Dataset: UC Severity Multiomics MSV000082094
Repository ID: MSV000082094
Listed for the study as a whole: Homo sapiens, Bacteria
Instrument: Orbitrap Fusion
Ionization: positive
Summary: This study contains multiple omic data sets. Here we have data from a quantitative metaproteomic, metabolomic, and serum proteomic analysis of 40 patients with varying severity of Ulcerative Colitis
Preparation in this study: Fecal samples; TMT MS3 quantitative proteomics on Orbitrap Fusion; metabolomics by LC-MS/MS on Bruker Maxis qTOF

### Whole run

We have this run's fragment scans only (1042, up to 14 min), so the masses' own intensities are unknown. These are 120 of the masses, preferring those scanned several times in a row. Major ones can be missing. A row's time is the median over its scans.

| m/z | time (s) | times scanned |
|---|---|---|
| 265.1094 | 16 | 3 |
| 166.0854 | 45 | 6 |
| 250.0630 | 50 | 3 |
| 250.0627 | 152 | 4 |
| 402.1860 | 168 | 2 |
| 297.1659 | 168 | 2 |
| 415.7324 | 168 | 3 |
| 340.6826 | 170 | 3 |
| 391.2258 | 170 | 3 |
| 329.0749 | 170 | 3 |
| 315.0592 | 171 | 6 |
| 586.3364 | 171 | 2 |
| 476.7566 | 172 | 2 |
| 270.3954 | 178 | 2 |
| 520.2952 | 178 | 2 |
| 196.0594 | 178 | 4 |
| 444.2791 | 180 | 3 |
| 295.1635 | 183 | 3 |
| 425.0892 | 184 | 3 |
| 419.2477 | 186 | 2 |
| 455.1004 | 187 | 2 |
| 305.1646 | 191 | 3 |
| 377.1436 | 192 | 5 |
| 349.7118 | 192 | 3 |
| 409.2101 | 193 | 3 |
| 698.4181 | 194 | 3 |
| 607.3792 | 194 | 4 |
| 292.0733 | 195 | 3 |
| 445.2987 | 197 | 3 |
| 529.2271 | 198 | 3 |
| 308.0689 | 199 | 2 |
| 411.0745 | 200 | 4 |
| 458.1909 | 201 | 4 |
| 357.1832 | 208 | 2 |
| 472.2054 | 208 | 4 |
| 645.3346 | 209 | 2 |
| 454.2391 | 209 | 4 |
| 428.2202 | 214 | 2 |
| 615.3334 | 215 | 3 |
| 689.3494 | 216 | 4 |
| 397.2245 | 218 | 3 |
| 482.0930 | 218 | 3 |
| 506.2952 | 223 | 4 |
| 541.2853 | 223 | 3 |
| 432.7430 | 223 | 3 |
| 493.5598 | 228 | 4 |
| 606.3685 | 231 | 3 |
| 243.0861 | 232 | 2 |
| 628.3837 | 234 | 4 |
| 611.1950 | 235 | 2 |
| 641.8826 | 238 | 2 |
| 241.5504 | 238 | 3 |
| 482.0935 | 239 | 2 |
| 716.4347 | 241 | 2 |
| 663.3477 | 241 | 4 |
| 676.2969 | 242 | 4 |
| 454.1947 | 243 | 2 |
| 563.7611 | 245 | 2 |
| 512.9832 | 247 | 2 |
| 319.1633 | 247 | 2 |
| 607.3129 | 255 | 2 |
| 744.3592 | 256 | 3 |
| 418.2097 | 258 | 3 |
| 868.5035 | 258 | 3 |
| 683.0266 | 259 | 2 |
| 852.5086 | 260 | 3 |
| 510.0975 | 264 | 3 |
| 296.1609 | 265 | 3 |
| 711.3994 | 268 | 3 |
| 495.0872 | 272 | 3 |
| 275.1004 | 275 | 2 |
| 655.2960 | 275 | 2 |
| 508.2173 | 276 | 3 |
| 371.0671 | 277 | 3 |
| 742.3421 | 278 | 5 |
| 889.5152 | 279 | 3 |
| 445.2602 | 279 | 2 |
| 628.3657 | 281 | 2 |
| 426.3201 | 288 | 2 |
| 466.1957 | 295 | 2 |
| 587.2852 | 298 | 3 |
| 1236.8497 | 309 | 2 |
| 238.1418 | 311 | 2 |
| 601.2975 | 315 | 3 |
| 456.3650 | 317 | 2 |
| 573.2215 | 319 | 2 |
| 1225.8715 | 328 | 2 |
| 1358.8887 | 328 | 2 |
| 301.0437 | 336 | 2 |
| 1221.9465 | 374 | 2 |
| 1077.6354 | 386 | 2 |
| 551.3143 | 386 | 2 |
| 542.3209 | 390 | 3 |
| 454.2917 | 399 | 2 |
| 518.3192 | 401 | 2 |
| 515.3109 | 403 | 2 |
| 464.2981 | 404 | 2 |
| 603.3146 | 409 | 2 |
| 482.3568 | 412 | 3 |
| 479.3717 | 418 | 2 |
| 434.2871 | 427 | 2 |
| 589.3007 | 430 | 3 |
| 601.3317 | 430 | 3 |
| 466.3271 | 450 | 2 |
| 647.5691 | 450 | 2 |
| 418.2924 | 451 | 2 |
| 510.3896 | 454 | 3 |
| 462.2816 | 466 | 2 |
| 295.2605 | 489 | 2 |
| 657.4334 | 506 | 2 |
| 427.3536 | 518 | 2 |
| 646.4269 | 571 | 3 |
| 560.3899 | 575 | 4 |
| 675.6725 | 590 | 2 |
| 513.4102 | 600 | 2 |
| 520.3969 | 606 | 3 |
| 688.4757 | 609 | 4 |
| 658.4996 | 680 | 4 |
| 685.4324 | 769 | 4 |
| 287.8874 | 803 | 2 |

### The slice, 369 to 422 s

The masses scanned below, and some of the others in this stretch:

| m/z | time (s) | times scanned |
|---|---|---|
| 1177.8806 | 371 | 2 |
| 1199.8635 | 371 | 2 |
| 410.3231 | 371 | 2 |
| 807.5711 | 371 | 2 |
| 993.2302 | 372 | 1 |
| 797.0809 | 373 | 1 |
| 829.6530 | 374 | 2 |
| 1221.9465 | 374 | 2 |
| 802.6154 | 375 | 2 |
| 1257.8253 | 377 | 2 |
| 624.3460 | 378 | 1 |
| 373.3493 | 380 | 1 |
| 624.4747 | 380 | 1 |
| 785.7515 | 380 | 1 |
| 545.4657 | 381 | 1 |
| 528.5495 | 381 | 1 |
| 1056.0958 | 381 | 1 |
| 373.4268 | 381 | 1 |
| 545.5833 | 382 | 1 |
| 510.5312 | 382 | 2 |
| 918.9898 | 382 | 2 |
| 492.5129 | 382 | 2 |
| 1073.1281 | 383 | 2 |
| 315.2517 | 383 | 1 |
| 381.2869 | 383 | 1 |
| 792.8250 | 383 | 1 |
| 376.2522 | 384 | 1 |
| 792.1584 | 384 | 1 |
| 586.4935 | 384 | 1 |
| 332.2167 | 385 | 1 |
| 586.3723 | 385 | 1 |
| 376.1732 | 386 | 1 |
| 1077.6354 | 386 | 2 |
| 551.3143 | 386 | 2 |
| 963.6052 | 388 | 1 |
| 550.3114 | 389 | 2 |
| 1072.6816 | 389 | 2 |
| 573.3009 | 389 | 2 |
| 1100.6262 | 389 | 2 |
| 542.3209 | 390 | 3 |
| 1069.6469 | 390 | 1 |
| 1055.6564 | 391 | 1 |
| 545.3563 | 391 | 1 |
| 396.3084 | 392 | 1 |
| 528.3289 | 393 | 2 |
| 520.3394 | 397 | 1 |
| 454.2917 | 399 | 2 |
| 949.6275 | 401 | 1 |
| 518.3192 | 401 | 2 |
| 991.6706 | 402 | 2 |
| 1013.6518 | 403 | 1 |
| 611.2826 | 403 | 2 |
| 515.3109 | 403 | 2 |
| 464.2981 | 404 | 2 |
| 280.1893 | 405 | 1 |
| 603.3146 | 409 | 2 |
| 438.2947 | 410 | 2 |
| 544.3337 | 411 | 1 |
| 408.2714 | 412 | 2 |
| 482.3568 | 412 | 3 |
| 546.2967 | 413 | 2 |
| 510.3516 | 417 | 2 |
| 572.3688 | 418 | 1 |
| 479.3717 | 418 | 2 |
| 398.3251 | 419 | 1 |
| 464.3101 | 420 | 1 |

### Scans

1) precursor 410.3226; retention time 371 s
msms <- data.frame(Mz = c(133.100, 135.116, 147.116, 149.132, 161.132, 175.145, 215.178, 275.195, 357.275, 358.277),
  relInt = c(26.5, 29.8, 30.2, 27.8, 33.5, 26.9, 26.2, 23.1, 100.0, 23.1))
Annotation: Assigned product ions: 357.275 C24H37O2+, 161.132 C12H17+, 147.116 C11H15+, 135.116 C10H15+. [M+NH4]+ of C24H40O4; probably Deoxycholic acid, CC(CCC(=O)O)C1CCC2C3CCC4CC(O)CCC4(C)C3CC(O)C12C or a near isomer. Class: Steroids and steroid derivatives.
Structure candidates for C24H40O4 [M+NH4]+, most likely first:
- Deoxycholic acid, CC(CCC(=O)O)C1CCC2C3CCC4CC(O)CCC4(C)C3CC(O)C12C, p=0.39
- Hyodeoxycholic acid, CC(CCC(=O)O)C1CCC2C3CC(O)C4CC(O)CCC4(C)C3CCC12C, p=0.08
- ChenoDeoxyCholic acid, CC(CCC(=O)O)C1CCC2C3C(O)CC4CC(O)CCC4(C)C3CCC12C, p=0.08
- CC(CCC(=O)O)C1CCC2C3CCC4CC(O)CCC4(C)C3C(O)CC12C, p=0.04
- 11beta,12beta-Dihydroxy-5beta-cholan-24-oic Acid, CC(CCC(=O)O)C1CCC2C3CCC4CCCCC4(C)C3C(O)C(O)C12C, p=0.04
- something else, p=0.37

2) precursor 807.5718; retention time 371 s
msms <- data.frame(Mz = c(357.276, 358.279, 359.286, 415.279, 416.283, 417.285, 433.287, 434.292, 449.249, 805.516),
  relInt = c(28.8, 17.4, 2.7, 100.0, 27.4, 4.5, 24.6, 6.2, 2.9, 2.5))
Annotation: Comes out with scan 1, and together they fit one molecule, C24H40O4, as [M+NH4]+ there and [2M+Na]+ here. That would make the ion C48H80NaO8+.

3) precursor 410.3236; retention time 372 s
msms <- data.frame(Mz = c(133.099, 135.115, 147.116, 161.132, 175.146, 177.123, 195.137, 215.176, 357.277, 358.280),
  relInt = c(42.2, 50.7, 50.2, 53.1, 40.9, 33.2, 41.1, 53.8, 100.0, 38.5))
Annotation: Assigned product ions: 357.277 C24H37O2+, 161.132 C12H17+, 147.116 C11H15+. [M+NH4]+ of C24H40O4; probably Deoxycholic acid, CC(CCC(=O)O)C1CCC2C3CCC4CC(O)CCC4(C)C3CC(O)C12C or a near isomer. Class: Steroids and steroid derivatives.
Structure candidates for C24H40O4 [M+NH4]+, most likely first:
- Deoxycholic acid, CC(CCC(=O)O)C1CCC2C3CCC4CC(O)CCC4(C)C3CC(O)C12C, p=0.28
- Hyodeoxycholic acid, CC(CCC(=O)O)C1CCC2C3CC(O)C4CC(O)CCC4(C)C3CCC12C, p=0.12
- ChenoDeoxyCholic acid, CC(CCC(=O)O)C1CCC2C3C(O)CC4CC(O)CCC4(C)C3CCC12C, p=0.08
- 3beta,4beta-Dihydroxy-5beta-cholan-24-oic acid, CC(CCC(=O)O)C1CCC2C3CCC4C(O)C(O)CCC4(C)C3CCC12C, p=0.07
- CC(CCC(=O)O)C1CCC2C3CCC4CCC(O)C(O)C4(C)C3CCC12C, p=0.05
- something else, p=0.40

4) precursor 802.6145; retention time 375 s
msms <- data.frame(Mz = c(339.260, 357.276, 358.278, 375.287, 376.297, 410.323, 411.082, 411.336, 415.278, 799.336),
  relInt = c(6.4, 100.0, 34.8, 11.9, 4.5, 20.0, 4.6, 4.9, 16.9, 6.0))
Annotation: Appears at about the same time as scan 1, and together they fit one molecule, C24H40O4, as [M+NH4]+ there and [2M+NH4]+ here. That would make the ion C48H84NO8+.

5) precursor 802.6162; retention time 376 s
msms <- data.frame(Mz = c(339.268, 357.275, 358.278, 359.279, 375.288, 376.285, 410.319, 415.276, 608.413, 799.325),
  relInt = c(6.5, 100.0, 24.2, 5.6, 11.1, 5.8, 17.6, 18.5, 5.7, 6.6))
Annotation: Comes out with scan 1, and the two masses fit one molecule, C24H40O4, as [M+NH4]+ there and [2M+NH4]+ here. The ion is then C48H84NO8+.

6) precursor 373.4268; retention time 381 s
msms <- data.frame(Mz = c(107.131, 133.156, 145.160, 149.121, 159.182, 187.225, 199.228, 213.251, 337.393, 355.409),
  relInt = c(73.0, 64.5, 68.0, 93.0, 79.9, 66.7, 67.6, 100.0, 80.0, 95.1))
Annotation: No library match. No formula scored well.

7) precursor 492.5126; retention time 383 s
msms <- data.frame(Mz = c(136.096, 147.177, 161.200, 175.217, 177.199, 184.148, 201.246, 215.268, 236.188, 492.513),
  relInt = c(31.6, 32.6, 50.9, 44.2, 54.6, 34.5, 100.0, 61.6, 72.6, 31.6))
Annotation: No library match. No formula scored well. Fragments with one fitting formula: 136.096 C5H14NO3+.

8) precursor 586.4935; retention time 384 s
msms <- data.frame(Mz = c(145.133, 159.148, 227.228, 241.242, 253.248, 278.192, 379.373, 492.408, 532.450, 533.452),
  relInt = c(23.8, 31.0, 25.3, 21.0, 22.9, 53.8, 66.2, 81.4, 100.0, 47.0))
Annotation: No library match. No formula scored well.

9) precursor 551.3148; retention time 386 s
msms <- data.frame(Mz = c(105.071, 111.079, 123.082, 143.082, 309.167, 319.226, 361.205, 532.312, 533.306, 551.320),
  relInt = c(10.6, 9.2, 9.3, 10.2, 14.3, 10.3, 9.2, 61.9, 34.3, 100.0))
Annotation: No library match. No formula scored well. Losses from the precursor: H2O to 533.306. Fragments with one fitting formula: 105.071 C8H9+.

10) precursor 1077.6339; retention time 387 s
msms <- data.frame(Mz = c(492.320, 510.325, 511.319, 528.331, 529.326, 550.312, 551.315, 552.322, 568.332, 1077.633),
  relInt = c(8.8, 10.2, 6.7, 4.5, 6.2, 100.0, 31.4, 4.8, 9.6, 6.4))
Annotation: Peaks explained: 510.325 C24H48NO10+, 492.320 C33H43NNaO+. Best ion formula, uncertain: C62H90N2NaO12+. Some main peaks are unassigned, so the spectrum may be mixed.

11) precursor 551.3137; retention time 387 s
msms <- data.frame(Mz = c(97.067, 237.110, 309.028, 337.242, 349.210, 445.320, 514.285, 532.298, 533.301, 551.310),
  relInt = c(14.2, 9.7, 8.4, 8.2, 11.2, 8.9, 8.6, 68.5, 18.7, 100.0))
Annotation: Best ion formula, uncertain: C31H45NNaO6+. The selected precursor is its M+1 isotope peak.

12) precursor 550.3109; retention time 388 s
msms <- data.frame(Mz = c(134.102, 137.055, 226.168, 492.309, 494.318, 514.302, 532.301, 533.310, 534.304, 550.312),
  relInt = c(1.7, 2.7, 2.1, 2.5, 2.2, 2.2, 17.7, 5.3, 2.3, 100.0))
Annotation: Likely formula C31H45NO6 ([M+Na]+, ion C31H45NNaO6+). This scan alone may not settle the call.

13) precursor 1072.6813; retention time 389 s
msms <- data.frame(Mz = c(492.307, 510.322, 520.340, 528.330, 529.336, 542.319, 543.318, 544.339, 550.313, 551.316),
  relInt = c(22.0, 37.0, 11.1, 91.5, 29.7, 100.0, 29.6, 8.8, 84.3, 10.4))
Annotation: Elutes with scan 12, and the two masses fit one molecule, C31H45NO6, as [M+Na]+ there and [2M+NH4]+ here. The ion is then C62H94N3O12+.

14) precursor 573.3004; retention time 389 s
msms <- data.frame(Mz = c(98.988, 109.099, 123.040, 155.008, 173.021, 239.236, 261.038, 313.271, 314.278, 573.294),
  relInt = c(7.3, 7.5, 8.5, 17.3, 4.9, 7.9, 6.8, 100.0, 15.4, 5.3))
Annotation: Tentatively the lipid LPI 16:0 (C25H49O12P, [M+H]+). This scan alone may not settle the call.

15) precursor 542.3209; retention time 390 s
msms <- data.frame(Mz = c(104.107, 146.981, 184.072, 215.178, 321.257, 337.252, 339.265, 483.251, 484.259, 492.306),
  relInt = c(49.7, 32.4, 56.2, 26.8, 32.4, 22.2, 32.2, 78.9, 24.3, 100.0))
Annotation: Fragments: 492.306 C24H47NO7P+, 483.251 C25H40O7P+, 215.178 C16H23+, 184.072 C5H15NO4P+, 104.107 C5H14NO+. Tentatively the lipid LPC 20:5 (C28H48NO7P, [M+H]+).

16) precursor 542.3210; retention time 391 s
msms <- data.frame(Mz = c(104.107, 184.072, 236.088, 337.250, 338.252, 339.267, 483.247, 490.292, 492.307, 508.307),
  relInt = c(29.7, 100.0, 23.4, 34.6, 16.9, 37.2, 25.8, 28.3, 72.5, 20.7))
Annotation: Assigned ions: 492.307 C24H47NO7P+, 490.292 C24H45NO7P+, 483.247 C25H40O7P+, 337.250 C17H38O4P+, 184.072 C5H15NO4P+, 104.107 C5H14NO+. Best ion formula, uncertain: C28H49NO7P+. Class: Glycerophospholipids.

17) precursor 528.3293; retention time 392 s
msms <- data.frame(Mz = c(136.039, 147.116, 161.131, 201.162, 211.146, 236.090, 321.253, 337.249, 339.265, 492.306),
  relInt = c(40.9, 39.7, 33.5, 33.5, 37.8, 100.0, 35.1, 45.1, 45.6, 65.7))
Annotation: Comes out with scan 12, and together they fit one molecule, C31H45NO6, as [M+Na]+ there and [M+H]+ here. The ion is then C31H46NO6+.

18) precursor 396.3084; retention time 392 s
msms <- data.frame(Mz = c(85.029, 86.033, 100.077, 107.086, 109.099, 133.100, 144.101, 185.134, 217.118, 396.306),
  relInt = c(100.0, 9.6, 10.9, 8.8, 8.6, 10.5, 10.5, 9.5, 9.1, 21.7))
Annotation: Ion formula C23H42NO4+; adduct and structure open. Class: Fatty Acyls.

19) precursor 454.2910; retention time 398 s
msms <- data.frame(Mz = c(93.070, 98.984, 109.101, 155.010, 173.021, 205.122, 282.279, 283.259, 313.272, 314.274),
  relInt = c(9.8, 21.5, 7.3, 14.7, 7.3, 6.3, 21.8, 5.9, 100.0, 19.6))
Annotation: Assigned ions: 313.272 C19H37O3+, 282.279 C18H36NO+, 98.984 H4O4P+. Fragments are those of a lysophosphatidylethanolamine. Mass fits LPE 16:0, C21H44NO7P, as [M+H]+. The spectrum gives chain length, not branching or attachment site.

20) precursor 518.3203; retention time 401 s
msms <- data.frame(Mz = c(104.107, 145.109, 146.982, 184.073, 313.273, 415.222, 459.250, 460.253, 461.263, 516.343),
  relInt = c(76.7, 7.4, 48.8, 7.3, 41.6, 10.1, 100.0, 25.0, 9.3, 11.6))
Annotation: Assigned ions: 459.250 C21H41NaO7P+, 415.222 C19H37NaO6P+, 313.273 C19H37O3+, 146.982 C2H5NaO4P+, 104.107 C5H14NO+. [M+Na]+ of C24H50NO7P. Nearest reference: LPC 16:0; the fit is partial. Class: lysophosphatidylcholine.

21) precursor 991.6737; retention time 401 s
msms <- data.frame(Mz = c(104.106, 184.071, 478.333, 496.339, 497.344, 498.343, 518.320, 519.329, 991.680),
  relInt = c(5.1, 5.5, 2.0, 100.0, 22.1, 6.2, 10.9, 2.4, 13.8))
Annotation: Appears at about the same time as scan 20, and together they fit one molecule, C24H50NO7P, as [M+Na]+ there and [2M+H]+ here. The ion is then C48H101N2O14P2+.

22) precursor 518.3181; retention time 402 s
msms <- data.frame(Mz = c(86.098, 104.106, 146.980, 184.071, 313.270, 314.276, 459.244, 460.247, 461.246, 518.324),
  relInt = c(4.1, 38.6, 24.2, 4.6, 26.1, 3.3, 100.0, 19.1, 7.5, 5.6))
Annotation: Peaks explained: 459.244 C21H41NaO7P+, 104.106 C5H14NO+. Ion formula C24H50NNaO7P+; adduct and structure open. Class: Glycerophospholipids.

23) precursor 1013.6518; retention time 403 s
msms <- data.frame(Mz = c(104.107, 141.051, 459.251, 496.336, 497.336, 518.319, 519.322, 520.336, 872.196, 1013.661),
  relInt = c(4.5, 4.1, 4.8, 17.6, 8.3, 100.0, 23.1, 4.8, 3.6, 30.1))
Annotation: Elutes with scan 20, and together they fit one molecule, C24H50NO7P, as [M+Na]+ there and [2M+Na]+ here. The ion is then C48H100N2NaO14P2+.

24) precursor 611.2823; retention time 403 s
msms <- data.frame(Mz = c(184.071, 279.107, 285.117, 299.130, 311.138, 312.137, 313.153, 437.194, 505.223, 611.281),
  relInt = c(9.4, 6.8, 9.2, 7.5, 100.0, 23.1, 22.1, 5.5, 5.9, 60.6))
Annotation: Fragment formulas: 313.153 C18H21N2O3+, 312.137 C22H18NO+, 311.138 C18H19N2O3+, 184.071 C7H10N3O3+. Best ion formula, uncertain: C35H39N4O6+.

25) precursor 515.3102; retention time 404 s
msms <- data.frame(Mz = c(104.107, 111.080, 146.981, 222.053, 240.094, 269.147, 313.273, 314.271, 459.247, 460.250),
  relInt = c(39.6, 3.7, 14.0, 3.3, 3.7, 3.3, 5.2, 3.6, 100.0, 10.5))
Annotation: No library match. No formula scored well. Losses from the precursor: C4H8 to 459.247. Fragments with one fitting formula: 104.107 C5H14NO+.

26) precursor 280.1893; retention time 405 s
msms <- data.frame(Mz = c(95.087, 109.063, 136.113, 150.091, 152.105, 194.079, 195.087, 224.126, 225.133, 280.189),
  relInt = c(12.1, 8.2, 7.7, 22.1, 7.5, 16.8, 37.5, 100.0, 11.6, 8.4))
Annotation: Likely formula C16H25NO3 ([M+H]+, ion C16H26NO3+). This scan alone may not settle the call.
Structure candidates for C16H25NO3 [M+H]+, most likely first:
- Axomadol, COc1cccc(C2(O)CC(O)CCC2CN(C)C)c1, p=0.14
- something else, p=0.86

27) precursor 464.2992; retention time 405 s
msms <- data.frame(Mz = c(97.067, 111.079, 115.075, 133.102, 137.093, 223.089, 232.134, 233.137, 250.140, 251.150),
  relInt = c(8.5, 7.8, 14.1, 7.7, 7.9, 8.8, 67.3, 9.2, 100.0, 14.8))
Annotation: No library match. No formula scored well.

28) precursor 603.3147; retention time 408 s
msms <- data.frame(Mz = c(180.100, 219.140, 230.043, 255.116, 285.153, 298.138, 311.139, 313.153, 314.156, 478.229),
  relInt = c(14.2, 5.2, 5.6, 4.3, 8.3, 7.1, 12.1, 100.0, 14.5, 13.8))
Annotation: Fragment formulas: 313.153 C18H21N2O3+, 180.100 C10H14NO2+. Ion formula C34H43N4O6+; adduct and structure open. Class: Tetrapyrroles and derivatives.

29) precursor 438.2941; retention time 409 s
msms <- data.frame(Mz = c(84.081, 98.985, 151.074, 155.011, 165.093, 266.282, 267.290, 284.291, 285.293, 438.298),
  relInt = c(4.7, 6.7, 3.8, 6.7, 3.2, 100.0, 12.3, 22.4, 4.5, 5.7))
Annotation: Fragment formulas: 266.282 C18H36N+, 155.011 C3H8O5P+, 98.985 H4O4P+. Likely formula C21H44NO6P ([M+H]+, ion C21H45NO6P+). Class: Glycerophospholipids.

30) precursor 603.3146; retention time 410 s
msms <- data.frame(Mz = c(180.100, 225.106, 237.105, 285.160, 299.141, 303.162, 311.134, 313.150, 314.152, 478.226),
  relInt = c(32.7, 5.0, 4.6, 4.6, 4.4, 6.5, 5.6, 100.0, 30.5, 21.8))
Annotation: Assigned product ions: 313.150 C13H21N4O5+, 311.134 C13H19N4O5+. Ion formula C34H43N4O6+; adduct and structure open. Class: Tetrapyrroles and derivatives.

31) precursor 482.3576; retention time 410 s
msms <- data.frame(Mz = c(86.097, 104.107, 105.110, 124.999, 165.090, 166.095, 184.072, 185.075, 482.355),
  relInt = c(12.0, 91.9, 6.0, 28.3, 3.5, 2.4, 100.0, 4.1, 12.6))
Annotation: Peaks explained: 184.072 C5H15NO4P+, 124.999 C2H6O4P+, 104.107 C5H14NO+, 86.097 C5H12N+. Lipid LPC O-16:0 (C24H52NO6P, [M+H]+); chains and positions are not fixed.

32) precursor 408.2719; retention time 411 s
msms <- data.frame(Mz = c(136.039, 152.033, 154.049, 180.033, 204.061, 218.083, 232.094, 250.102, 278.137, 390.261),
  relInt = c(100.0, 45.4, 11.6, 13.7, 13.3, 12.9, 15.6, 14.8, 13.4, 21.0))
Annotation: Fragments: 390.261 C23H36NO4+, 152.033 C7H6NO3+, 136.039 C7H6NO2+. Likely formula C23H37NO5 ([M+H]+, ion C23H38NO5+). Class: Benzene and substituted derivatives.
Structure candidates for C23H37NO5 [M+H]+, most likely first:
- O=C(CCCCCCCCCCCCCCCO)Nc1ccc(O)c(C(=O)O)c1 (in silico), p=0.15
- something else, p=0.85

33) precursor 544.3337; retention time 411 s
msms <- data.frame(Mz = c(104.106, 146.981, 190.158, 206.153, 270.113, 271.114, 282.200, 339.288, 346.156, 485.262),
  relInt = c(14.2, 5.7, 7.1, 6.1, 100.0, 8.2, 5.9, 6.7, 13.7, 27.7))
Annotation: Ion formula C26H52NNaO7P+; adduct and structure open. This scan alone may not settle the call.

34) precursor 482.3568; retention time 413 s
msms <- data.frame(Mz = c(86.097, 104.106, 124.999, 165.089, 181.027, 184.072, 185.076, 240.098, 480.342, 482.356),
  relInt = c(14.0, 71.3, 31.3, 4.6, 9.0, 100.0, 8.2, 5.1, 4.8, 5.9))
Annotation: Fragments: 184.072 C5H15NO4P+, 104.106 C5H14NO+. [M+H]+ of LPC O-16:0, C24H52NO6P; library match, given at the level the spectrum supports. The spectrum gives chain length, not branching or attachment site. Belongs to ether lysophosphatidylcholine.

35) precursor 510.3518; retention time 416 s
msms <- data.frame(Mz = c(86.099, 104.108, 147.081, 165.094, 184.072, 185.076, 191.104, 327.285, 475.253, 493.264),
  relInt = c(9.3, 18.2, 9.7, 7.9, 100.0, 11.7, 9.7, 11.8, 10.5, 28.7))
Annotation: Fragments: 184.072 C5H15NO4P+, 147.081 C10H11O+, 104.108 C5H14NO+. Lipid: LPC 17:0 (C25H52NO7P, [M+H]+).

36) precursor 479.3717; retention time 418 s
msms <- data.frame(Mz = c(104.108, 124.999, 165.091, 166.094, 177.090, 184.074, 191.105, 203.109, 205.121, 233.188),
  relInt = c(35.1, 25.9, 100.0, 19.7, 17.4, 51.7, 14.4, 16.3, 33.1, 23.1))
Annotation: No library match. No formula scored well. Fragments with one fitting formula: 104.108 C5H14NO+.

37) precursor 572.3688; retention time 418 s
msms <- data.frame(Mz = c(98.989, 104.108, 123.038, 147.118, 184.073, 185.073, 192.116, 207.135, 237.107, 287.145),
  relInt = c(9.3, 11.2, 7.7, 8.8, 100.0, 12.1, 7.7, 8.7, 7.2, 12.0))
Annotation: Likely formula C30H54NO7P ([M+H]+, ion C30H55NO7P+). Class: Glycerophospholipids.

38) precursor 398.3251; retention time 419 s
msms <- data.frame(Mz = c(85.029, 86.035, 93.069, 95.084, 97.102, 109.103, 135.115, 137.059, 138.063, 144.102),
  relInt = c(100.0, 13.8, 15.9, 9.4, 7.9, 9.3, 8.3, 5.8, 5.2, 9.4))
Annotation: Fragment formulas: 144.102 C7H14NO2+, 137.059 C8H9O2+, 97.102 C7H13+, 95.084 C7H11+, 93.069 C7H9+, 85.029 C4H5O2+. Ion formula C23H44NO4+; adduct and structure open. Class: Fatty Acyls.

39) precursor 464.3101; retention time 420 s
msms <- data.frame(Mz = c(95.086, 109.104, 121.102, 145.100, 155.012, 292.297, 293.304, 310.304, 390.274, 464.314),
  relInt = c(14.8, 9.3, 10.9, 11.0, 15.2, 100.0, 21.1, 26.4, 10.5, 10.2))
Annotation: Likely formula C23H46NO6P ([M+H]+, ion C23H47NO6P+). Class: Glycerophospholipids.
Structure candidates for C23H46NO6P [M+H]+, most likely first:
- CCCCCC=CCC=CCCCCCCCCNCCOP(=O)(O)OCC(O)CO (in silico), p=0.14
- something else, p=0.86

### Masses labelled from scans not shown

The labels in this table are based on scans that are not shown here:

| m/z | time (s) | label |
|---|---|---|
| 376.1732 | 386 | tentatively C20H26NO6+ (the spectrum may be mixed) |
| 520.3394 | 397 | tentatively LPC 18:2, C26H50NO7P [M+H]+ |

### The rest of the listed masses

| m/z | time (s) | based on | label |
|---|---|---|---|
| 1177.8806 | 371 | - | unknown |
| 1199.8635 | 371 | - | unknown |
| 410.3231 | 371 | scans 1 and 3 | likely Deoxycholic acid or an isomer, C24H40O4 [M+NH4]+ |
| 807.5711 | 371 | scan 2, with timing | probably [2M+Na]+ of the molecule that gives 410.3231 (likely Deoxycholic acid or an isomer) |
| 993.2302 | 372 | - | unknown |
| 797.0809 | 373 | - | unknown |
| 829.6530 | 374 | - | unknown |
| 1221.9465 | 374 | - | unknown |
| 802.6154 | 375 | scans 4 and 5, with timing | probably [2M+NH4]+ of the molecule that gives 410.3231 (likely Deoxycholic acid or an isomer) |
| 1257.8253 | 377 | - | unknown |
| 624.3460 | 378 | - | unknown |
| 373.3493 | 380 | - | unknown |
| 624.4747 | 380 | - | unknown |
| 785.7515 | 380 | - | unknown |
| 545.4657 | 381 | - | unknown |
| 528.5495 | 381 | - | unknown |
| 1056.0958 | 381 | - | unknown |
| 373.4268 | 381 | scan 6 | unknown |
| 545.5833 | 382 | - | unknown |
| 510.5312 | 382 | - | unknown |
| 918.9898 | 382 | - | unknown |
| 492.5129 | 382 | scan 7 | unknown |
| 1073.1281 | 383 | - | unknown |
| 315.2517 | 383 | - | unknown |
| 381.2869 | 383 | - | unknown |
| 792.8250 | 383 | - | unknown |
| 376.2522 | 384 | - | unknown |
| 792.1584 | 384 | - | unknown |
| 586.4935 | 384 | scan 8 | unknown |
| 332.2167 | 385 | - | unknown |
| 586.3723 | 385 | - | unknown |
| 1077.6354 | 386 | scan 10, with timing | probably [2M+Na]+ of the molecule that gives 550.3114 (C31H45NO6) |
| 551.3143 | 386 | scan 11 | perhaps an isotope peak of C31H45NNaO6+ |
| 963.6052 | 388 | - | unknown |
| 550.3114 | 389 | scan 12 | probably C31H45NO6 [M+Na]+ |
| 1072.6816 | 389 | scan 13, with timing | probably [2M+NH4]+ of the molecule that gives 550.3114 (C31H45NO6) |
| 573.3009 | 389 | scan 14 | tentatively LPI 16:0, C25H49O12P [M+H]+ |
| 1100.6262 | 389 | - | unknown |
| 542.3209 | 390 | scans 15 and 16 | tentatively LPC 20:5, C28H48NO7P [M+H]+ |
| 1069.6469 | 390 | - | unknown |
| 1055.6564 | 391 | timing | probably [2M+H]+ of the molecule that gives 550.3114 (C31H45NO6) |
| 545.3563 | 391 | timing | probably [M+NH4]+ of the molecule that gives 550.3114 (C31H45NO6) |
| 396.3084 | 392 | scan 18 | C23H42NO4+ |
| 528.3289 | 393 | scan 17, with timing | probably [M+H]+ of the molecule that gives 550.3114 (C31H45NO6) |
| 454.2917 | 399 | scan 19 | LPE 16:0, C21H44NO7P [M+H]+ |
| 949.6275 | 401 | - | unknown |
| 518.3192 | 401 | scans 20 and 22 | tentatively LPC 16:0 or an isomer, C24H50NO7P [M+Na]+ |
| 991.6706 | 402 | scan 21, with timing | probably [2M+H]+ of the molecule that gives 518.3192 (tentatively LPC 16:0 or an isomer) |
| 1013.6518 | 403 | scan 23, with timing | probably [2M+Na]+ of the molecule that gives 518.3192 (tentatively LPC 16:0 or an isomer) |
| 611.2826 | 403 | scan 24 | tentatively C35H39N4O6+ |
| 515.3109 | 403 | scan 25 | unknown |
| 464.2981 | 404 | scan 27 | unknown |
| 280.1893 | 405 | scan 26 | probably C16H25NO3 [M+H]+ |
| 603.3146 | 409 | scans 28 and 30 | C34H43N4O6+ |
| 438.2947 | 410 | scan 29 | probably C21H44NO6P [M+H]+ |
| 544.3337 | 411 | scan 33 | probably C26H52NNaO7P+ |
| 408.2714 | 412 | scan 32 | probably C23H37NO5 [M+H]+ |
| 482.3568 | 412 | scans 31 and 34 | LPC O-16:0, C24H52NO6P [M+H]+ |
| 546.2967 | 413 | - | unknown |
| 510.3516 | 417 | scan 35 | LPC 17:0, C25H52NO7P [M+H]+ |
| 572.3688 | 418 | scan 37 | probably C30H54NO7P [M+H]+ |
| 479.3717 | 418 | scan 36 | unknown |
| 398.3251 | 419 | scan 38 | C23H44NO4+ |
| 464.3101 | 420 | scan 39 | probably C23H46NO6P [M+H]+ |

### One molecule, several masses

- At 371 s, 3 masses probably come from one molecule, likely Deoxycholic acid or an isomer (C24H40O4): 410.3231 [M+NH4]+, 807.5711 [2M+Na]+ and 802.6154 [2M+NH4]+.
- At 389 s, 6 masses probably come from one molecule, C31H45NO6: 550.3114 [M+Na]+, 528.3289 [M+H]+, 545.3563 [M+NH4]+, 1055.6564 [2M+H]+, 1077.6354 [2M+Na]+ and 1072.6816 [2M+NH4]+.
- At 401 s, 3 masses probably come from one molecule, tentatively LPC 16:0 or an isomer (C24H50NO7P): 518.3192 [M+Na]+, 991.6706 [2M+H]+ and 1013.6518 [2M+Na]+.